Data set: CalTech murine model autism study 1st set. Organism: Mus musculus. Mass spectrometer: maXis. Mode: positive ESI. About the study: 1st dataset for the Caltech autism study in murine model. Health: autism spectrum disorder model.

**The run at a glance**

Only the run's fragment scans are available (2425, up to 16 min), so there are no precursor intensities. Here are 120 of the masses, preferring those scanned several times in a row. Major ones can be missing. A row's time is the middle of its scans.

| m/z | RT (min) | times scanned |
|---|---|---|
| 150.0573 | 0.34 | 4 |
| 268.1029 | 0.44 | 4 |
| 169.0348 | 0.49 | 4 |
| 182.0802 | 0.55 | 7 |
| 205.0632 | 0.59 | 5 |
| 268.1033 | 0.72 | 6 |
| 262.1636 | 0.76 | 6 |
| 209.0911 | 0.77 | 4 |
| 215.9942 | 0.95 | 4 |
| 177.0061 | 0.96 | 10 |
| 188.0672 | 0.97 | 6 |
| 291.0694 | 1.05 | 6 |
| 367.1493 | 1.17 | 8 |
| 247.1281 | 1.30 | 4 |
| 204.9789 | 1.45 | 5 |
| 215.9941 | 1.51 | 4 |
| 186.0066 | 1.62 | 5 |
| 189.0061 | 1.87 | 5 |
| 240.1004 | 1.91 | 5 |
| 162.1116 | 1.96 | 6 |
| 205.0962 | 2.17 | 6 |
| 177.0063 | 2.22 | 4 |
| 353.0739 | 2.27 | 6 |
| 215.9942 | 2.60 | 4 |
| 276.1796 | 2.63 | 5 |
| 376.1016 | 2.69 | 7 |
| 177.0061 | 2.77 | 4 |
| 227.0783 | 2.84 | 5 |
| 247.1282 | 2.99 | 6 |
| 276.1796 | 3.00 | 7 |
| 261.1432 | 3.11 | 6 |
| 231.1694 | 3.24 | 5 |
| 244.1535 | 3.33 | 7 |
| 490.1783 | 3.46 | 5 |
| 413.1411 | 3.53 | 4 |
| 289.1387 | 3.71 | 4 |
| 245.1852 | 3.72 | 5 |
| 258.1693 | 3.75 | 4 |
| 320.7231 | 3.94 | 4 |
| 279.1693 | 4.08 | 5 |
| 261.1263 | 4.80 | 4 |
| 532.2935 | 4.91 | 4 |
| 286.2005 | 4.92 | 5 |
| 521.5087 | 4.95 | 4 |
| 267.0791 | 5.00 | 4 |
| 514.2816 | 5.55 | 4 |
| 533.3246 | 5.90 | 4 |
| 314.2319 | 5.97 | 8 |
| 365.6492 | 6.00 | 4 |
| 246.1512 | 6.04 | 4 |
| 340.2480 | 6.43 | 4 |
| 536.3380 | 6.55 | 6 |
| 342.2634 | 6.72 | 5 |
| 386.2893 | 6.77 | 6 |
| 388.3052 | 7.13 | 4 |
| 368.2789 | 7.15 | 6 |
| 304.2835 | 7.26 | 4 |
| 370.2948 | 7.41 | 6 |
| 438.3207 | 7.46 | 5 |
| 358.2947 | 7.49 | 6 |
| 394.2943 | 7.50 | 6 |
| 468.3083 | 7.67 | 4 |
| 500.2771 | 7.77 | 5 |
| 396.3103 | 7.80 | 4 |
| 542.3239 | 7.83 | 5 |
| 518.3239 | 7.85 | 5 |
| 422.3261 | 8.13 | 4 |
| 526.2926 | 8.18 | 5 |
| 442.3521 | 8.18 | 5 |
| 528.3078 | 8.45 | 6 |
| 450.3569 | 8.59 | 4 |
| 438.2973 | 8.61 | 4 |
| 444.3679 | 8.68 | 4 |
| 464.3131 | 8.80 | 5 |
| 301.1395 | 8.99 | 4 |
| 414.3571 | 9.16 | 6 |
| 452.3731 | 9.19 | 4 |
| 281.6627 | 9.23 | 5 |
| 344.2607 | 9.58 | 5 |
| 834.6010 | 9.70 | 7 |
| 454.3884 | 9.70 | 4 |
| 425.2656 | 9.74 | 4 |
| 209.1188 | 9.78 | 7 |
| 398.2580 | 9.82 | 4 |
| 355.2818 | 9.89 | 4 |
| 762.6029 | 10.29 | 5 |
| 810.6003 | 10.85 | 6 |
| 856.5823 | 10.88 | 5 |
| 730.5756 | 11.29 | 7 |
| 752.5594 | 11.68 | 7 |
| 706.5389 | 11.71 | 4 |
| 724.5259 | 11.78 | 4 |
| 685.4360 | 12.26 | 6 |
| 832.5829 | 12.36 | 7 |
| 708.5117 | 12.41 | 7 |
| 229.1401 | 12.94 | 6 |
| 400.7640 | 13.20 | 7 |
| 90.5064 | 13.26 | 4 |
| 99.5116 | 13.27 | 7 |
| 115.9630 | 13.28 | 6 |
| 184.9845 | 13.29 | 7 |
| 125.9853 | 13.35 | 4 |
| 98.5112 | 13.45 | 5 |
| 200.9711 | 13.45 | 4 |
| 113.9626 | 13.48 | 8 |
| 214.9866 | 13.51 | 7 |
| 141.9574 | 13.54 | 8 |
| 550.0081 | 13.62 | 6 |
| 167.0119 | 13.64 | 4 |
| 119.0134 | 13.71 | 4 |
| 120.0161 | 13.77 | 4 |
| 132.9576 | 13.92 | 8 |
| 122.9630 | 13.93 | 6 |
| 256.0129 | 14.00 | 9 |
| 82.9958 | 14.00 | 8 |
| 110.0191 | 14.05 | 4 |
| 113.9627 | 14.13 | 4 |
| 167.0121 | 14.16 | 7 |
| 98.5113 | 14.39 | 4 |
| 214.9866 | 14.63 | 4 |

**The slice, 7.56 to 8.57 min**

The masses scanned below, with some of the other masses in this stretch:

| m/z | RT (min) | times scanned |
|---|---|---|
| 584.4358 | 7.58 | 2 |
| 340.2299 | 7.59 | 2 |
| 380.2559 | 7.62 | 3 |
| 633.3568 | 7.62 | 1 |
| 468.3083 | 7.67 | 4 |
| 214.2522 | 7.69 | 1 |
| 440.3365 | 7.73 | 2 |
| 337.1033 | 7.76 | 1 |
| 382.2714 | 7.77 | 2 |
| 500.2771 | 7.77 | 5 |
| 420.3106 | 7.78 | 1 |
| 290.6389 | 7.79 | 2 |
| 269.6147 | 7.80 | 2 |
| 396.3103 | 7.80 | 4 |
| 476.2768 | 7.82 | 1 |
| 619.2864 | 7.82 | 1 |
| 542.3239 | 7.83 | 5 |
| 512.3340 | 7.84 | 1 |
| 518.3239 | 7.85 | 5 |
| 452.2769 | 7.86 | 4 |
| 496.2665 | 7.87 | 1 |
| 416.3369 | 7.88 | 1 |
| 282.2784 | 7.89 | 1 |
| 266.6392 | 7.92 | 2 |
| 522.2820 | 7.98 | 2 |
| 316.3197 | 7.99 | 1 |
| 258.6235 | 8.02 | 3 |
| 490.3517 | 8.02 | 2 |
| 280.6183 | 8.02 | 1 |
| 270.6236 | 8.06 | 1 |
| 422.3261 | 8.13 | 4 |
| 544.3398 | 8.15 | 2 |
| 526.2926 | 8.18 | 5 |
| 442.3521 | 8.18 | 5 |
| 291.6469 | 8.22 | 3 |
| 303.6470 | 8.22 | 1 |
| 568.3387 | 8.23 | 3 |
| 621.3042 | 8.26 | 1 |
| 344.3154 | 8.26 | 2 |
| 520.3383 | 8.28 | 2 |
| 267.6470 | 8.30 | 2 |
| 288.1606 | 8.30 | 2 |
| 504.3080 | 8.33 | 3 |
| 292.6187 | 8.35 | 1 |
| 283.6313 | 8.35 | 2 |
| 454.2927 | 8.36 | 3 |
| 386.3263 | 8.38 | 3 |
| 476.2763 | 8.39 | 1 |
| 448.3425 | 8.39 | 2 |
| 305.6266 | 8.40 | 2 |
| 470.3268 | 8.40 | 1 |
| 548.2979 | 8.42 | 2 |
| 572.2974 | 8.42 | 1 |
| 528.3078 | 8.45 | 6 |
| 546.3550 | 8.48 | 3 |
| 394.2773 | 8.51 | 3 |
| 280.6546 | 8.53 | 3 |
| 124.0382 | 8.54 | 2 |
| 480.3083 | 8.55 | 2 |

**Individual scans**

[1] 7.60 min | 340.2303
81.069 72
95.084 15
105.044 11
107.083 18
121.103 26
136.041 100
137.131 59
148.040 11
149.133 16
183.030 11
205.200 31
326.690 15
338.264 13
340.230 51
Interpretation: Ion formula C19H34NO2S+; adduct and structure open. (p = 0.92).
Peaks: 81.069 C6H9+; 95.084 C7H11+; 136.041 C4H10NO2S+; 137.131 C10H17+; 340.230 C19H34NO2S+ (precursor)
Possible structures for C19H33NO2S [M+H]+ (probability): S-[(2E,6E)-farnesyl]-cysteine methyl ester, COC(=O)C(N)CSCC=C(C)CCC=C(C)CCC=C(C)C: 31%; CC(C)=CCCC(C)=CCCC(C)=CCSCCC(N)C(=O)O: 6%; COC(=O)C(CS)NCC=C(C)CCC=C(C)CCC=C(C)C: 4%; something else: 59%

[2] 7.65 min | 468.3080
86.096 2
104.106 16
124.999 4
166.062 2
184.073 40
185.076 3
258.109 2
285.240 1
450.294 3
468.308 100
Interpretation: Lipid: LPC 14:0 (C22H46NO7P, [M+H]+). Branching and the place of the chain on the backbone are not determined.
Peaks: 86.096 C5H12N+; 104.106 C5H14NO+; 124.999 C2H6O4P+; 166.062 C5H13NO3P+; 184.073 C5H15NO4P+; 258.109 C8H21NO6P+; 450.294 C22H45NO6P+; 468.308 C22H47NO7P+ (precursor)

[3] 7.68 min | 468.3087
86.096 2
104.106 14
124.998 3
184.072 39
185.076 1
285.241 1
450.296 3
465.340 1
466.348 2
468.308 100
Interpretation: lysophosphatidylcholine; LPC 14:0; C22H46NO7P; [M+H]+.
Peaks: 86.096 C5H12N+; 104.106 C5H14NO+; 124.998 C2H6O4P+; 184.072 C5H15NO4P+; 450.296 C22H45NO6P+; 468.308 C22H47NO7P+ (precursor)

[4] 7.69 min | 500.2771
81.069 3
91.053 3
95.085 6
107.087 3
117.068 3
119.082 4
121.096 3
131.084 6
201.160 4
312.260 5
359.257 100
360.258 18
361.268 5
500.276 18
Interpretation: Fragments are those of a lysophosphatidylethanolamine. Mass fits LPE 20:5, C25H42NO7P, as [M+H]+. Double-bond position and branching are not determined.
Peaks: 95.085 C7H11+; 131.084 C10H11+; 359.257 C23H35O3+; 500.276 C25H43NO7P+ (precursor)

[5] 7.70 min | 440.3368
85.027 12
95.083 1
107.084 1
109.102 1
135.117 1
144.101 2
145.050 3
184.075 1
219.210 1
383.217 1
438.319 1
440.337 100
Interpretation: Fragments are those of a acylcarnitine. Mass fits CAR 18:2;O, C25H45NO5, as [M+H]+. The places of the oxygens and of any double bond are not determined.
Peaks: 85.027 C4H5O2+; 107.084 C8H11+; 109.102 C8H13+; 135.117 C10H15+; 144.101 C7H14NO2+; 145.050 C6H9O4+; 184.075 C12H10NO+; 219.210 C16H27+; 440.337 C25H46NO5+ (precursor)

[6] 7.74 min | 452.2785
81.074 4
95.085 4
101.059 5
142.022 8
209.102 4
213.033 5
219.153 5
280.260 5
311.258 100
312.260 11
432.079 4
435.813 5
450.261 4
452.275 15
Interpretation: Lipid: LPE 16:1 (C21H42NO7P, [M+H]+).
Peaks: 95.085 C7H11+; 101.059 C5H9O2+; 280.260 C18H34NO+; 311.258 C19H35O3+; 452.275 C21H43NO7P+ (precursor)

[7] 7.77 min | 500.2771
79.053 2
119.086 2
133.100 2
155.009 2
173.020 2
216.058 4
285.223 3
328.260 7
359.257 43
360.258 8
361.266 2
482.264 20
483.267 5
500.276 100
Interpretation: [M+H]+ of LPE 20:5, C25H42NO7P (rule-based lipid annotation). The chain is known only by its carbons and double bonds.
Peaks: 79.053 C6H7+; 133.100 C10H13+; 155.009 C3H8O5P+; 173.020 C3H10O6P+; 328.260 C22H34NO+; 359.257 C23H35O3+; 482.264 C25H41NO6P+; 500.276 C25H43NO7P+ (precursor)

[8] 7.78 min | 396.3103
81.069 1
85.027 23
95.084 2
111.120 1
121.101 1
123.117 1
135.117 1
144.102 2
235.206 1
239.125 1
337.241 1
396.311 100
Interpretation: Ion formula C23H42NO4+; adduct and structure open. (p = 1.00). Likely class: Fatty Acyls.
Peaks: 85.027 C4H5O2+; 95.084 C7H11+; 135.117 C10H15+; 144.102 C7H14NO2+; 235.206 C16H27O+; 396.311 C23H42NO4+ (precursor)

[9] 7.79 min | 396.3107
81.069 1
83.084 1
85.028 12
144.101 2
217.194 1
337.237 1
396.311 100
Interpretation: Fragments are those of a acylcarnitine. Mass fits CAR 16:2, C23H41NO4, as [M+H]+. The chain is known only by its carbons and double bonds.
Peaks: 81.069 C6H9+; 83.084 C6H11+; 85.028 C4H5O2+; 144.101 C7H14NO2+; 217.194 C16H25+; 337.237 C20H33O4+; 396.311 C23H42NO4+ (precursor)

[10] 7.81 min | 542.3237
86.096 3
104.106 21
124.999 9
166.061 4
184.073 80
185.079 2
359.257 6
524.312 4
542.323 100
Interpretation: lysophosphatidylcholine; LPC 20:5; C28H48NO7P; [M+H]+.
Peaks: 104.106 C5H14NO+; 124.999 C2H6O4P+; 166.061 C5H13NO3P+; 184.073 C5H15NO4P+; 359.257 C23H35O3+; 524.312 C28H47NO6P+; 542.323 C28H49NO7P+ (precursor)

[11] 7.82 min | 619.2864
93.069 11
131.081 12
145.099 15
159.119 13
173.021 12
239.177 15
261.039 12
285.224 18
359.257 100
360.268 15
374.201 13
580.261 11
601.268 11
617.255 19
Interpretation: Likely the lipid LPI 20:5 (C29H47O12P, [M+H]+). (p = 0.75).
Peaks: 93.069 C7H9+; 261.039 C13H9O6+; 359.257 C23H35O3+

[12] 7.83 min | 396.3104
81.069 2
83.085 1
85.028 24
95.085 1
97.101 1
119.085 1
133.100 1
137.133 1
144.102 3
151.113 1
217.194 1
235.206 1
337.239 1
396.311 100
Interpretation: CAR 16:2, C23H41NO4, [M+H]+; acylcarnitine by its class-specific fragments. Double-bond position and branching are not determined.
Peaks: 81.069 C6H9+; 83.085 C6H11+; 85.028 C4H5O2+; 97.101 C7H13+; 133.100 C10H13+; 144.102 C7H14NO2+; 217.194 C16H25+; 396.311 C23H42NO4+ (precursor)

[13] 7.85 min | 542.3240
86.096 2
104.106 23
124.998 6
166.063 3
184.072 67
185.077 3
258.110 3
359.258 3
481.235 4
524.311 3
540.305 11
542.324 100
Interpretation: Lipid: LPC 20:5 (C28H48NO7P, [M+H]+).
Peaks: 104.106 C5H14NO+; 124.998 C2H6O4P+; 184.072 C5H15NO4P+; 524.311 C28H47NO6P+; 542.324 C28H49NO7P+ (precursor)

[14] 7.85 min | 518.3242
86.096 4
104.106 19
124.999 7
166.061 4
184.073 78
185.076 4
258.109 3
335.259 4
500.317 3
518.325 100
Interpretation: lysophosphatidylcholine; LPC 18:3; C26H48NO7P; [M+H]+.
Peaks: 86.096 C5H12N+; 104.106 C5H14NO+; 124.999 C2H6O4P+; 166.061 C5H13NO3P+; 184.073 C5H15NO4P+; 518.325 C26H49NO7P+ (precursor)

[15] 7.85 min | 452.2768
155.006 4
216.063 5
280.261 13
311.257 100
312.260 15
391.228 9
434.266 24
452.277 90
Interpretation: [M+H]+ of LPE 16:1, C21H42NO7P (rule-based lipid annotation). Double-bond position and branching are not determined.
Peaks: 280.261 C18H34NO+; 311.257 C19H35O3+; 434.266 C21H41NO6P+; 452.277 C21H43NO7P+ (precursor)

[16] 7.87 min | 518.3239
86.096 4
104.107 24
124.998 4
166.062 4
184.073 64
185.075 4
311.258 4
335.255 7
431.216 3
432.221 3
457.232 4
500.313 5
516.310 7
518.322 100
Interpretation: Lipid: LPC 18:3 (C26H48NO7P, [M+H]+).
Peaks: 86.096 C5H12N+; 104.107 C5H14NO+; 166.062 C5H13NO3P+; 184.073 C5H15NO4P+; 311.258 C19H35O3+; 335.255 C21H35O3+; 431.216 C21H36O7P+; 500.313 C26H47NO6P+; 518.322 C26H49NO7P+ (precursor)

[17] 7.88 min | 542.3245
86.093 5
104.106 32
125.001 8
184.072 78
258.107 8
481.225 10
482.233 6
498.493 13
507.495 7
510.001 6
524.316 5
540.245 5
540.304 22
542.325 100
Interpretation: Level 3: LPC 20:5 | C28H48NO7P | [M+H]+. Double-bond position and branching are not determined.
Peaks: 104.106 C5H14NO+; 184.072 C5H15NO4P+; 258.107 C8H21NO6P+; 524.316 C28H47NO6P+; 542.325 C28H49NO7P+ (precursor)

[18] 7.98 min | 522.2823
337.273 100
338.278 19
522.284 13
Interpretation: Ion formula C24H45NO9P+; adduct and structure open. (p = 0.99). Likely class: Glycerophospholipids.
Peaks: 337.273 C21H37O3+; 522.284 C24H45NO9P+ (precursor)

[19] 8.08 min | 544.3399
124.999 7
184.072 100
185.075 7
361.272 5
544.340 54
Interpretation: C28H51NO7P+; most likely C28H50NO7P as [M+H]+. No structure assigned. (p = 0.97). Likely class: Glycerophospholipids.
Peaks: 124.999 C2H6O4P+; 184.072 C5H15NO4P+; 361.272 C23H37O3+; 544.340 C28H51NO7P+ (precursor)

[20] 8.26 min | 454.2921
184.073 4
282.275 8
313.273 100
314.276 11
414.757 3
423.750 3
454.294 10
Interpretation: Fragments are those of a lysophosphatidylethanolamine. Mass fits LPE 16:0, C21H44NO7P, as [M+H]+.
Peaks: 282.275 C18H36NO+; 313.273 C19H37O3+; 454.294 C21H45NO7P+ (precursor)

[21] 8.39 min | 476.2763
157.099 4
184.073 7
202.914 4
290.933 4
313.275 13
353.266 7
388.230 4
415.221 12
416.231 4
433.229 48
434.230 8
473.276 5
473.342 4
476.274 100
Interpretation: Elutes with scan 20, and the two masses fit one molecule, C21H44NO7P, as [M+H]+ there and [M+Na]+ here. A weak lead: LPE 16:0, C21H44NO7P, [M+Na]+. (p = 0.60).
Peaks: 353.266 C19H38NaO4+; 415.221 C19H37NaO6P+; 433.229 C19H39NaO7P+; 476.274 C21H44NNaO7P+ (precursor)

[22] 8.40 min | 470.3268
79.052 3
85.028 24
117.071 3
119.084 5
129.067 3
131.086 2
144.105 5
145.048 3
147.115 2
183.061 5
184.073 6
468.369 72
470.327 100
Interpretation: Ion formula C29H44NO4+; adduct and structure open.

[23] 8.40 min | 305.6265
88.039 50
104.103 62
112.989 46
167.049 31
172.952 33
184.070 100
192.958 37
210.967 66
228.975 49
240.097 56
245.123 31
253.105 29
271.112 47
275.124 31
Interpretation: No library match. Formula: undetermined. Small ions: 88.039 C3H6NO2+.

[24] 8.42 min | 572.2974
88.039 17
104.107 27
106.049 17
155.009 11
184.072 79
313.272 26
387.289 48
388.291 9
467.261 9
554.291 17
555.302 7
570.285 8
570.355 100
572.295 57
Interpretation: Ion formula C28H47NO9P+; adduct and structure open. (p = 0.92). Likely class: Glycerophospholipids.
Peaks: 88.039 C3H6NO2+; 104.107 C5H14NO+; 106.049 C3H8NO3+; 155.009 C3H8O5P+; 184.072 C5H15NO4P+; 313.272 C19H37O3+; 387.289 C25H39O3+; 572.295 C28H47NO9P+ (precursor)

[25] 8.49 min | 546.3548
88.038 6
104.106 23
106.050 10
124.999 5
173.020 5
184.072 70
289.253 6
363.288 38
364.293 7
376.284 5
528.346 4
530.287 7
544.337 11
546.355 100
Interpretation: C28H53NO7P+; most likely C28H52NO7P as [M+H]+. No structure assigned. (p = 0.92). Likely class: Glycerophospholipids.
Peaks: 88.038 C3H6NO2+; 104.106 C5H14NO+; 106.050 C3H8NO3+; 124.999 C2H6O4P+; 173.020 C3H10O6P+; 184.072 C5H15NO4P+; 289.253 C20H33O+; 363.288 C23H39O3+; 376.284 C23H38NO3+; 528.346 C28H51NO6P+; 546.355 C28H53NO7P+ (precursor)

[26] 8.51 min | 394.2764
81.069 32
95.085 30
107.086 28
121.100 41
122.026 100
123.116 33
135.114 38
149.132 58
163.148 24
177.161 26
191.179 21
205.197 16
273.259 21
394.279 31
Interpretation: Tentatively S-geranylgeranyl-cysteine, CC(C)=CCCC(C)=CCCC(C)=CCCC(C)=CCSCC(N)C(=O)O (C23H39NO2S, [M+H]+). (p = 0.53). Likely class: Prenol lipids. This scan alone may not settle the call.
Peaks: 81.069 C6H9+; 95.085 C7H11+; 107.086 C8H11+; 121.100 C9H13+; 122.026 C3H8NO2S+; 123.116 C9H15+; 149.132 C11H17+; 163.148 C12H19+; 191.179 C14H23+; 273.259 C17H37S+; 394.279 C23H40NO2S+ (precursor)
Possible structures for C23H39NO2S [M+H]+ (probability): S-geranylgeranyl-cysteine, CC(C)=CCCC(C)=CCCC(C)=CCCC(C)=CCSCC(N)C(=O)O: 53%; CC(C)=CCCC(C)=CCC(C=C(C)CCC=C(C)C)SCC(N)C(=O)O: 5%; CC(C)=CCCC(C)=CCCC(C)=CCCC(C)=CCNC(CS)C(=O)O: 5%; CC(C)=CCCC(C)=CCCC(C)=CCCC(C)=CCOC(=O)C(N)CS: 3%; something else: 34%

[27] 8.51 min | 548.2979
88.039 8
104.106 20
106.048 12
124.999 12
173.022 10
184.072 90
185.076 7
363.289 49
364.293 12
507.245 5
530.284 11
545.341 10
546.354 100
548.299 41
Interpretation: Ion formula C26H47NO9P+; adduct and structure open. (p = 0.98). Likely class: Glycerophospholipids.
Peaks: 88.039 C3H6NO2+; 104.106 C5H14NO+; 106.048 C3H8NO3+; 124.999 C2H6O4P+; 184.072 C5H15NO4P+; 363.289 C23H39O3+; 530.284 C26H45NO8P+; 548.299 C26H47NO9P+ (precursor)

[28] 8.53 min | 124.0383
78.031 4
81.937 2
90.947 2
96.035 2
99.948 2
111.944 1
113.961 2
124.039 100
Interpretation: Tentative composition C6H6NO2+. This scan alone may not settle the call.

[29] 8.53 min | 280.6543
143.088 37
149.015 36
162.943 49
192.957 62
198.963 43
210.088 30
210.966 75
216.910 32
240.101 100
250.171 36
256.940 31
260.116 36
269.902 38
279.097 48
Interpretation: Reads as inorganic or metal-containing ion. This scan alone may not settle the call. (p = 0.78)

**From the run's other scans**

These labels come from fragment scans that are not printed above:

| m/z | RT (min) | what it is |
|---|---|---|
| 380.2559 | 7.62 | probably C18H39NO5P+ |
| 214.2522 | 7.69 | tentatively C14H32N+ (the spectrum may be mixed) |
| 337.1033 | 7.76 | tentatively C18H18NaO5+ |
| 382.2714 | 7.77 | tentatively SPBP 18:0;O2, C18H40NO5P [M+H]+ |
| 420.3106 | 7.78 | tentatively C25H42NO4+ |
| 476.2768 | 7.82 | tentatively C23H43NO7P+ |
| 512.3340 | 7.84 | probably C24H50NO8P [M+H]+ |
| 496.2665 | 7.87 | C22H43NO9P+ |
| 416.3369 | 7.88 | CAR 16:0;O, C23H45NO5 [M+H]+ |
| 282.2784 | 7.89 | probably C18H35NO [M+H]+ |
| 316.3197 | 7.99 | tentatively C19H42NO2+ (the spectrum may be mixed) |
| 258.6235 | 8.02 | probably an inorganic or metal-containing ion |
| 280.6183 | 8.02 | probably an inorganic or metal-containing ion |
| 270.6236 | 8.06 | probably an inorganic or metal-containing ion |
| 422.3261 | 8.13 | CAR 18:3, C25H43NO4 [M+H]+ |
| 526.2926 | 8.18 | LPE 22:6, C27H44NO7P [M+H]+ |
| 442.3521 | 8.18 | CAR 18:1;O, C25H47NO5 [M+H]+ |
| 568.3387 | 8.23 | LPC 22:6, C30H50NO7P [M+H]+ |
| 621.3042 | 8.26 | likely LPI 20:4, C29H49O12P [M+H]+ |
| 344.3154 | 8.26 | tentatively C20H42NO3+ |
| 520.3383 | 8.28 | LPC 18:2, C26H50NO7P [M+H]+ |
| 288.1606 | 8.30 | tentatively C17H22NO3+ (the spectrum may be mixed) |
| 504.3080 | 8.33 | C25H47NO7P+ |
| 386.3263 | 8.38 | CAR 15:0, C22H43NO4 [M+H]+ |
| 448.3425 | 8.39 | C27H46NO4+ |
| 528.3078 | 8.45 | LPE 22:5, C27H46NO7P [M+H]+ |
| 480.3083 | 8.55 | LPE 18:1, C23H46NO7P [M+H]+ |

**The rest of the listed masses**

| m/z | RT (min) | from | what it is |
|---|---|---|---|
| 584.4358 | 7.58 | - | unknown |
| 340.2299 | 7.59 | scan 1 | C19H34NO2S+ |
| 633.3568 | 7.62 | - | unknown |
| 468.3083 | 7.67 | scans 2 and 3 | LPC 14:0, C22H46NO7P [M+H]+ |
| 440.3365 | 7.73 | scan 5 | CAR 18:2;O, C25H45NO5 [M+H]+ |
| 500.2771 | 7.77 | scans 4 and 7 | LPE 20:5, C25H42NO7P [M+H]+ |
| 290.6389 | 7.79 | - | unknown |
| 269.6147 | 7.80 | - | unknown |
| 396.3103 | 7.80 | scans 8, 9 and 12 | CAR 16:2, C23H41NO4 [M+H]+ |
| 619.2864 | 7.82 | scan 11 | likely LPI 20:5, C29H47O12P [M+H]+ |
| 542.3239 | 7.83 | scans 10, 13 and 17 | LPC 20:5, C28H48NO7P [M+H]+ |
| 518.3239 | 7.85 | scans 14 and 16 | LPC 18:3, C26H48NO7P [M+H]+ |
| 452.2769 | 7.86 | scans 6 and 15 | LPE 16:1, C21H42NO7P [M+H]+ |
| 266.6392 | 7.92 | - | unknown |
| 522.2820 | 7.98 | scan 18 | C24H45NO9P+ |
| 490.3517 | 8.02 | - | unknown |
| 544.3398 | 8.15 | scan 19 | probably C28H50NO7P [M+H]+ |
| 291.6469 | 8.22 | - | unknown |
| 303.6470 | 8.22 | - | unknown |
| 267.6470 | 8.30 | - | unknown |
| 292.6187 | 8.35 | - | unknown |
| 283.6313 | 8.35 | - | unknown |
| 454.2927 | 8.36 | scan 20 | LPE 16:0, C21H44NO7P [M+H]+ |
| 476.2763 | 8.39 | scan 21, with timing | probably [M+Na]+ of the molecule that gives 454.2927 (LPE 16:0) |
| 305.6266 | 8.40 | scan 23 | unknown |
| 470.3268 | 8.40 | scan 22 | probably C29H44NO4+ |
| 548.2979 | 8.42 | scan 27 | C26H47NO9P+ |
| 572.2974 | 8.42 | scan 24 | C28H47NO9P+ |
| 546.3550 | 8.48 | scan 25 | probably C28H52NO7P [M+H]+ |
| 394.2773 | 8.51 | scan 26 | tentatively S-geranylgeranyl-cysteine, C23H39NO2S [M+H]+ |
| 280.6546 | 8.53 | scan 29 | probably an inorganic or metal-containing ion |
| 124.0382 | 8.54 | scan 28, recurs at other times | tentatively C6H6NO2+ (perhaps background, or a peak's tail) |

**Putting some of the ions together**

- At 8.36 min, 2 masses probably come from one molecule, LPE 16:0 (C21H44NO7P): 454.2927 [M+H]+ and 476.2763 [M+Na]+.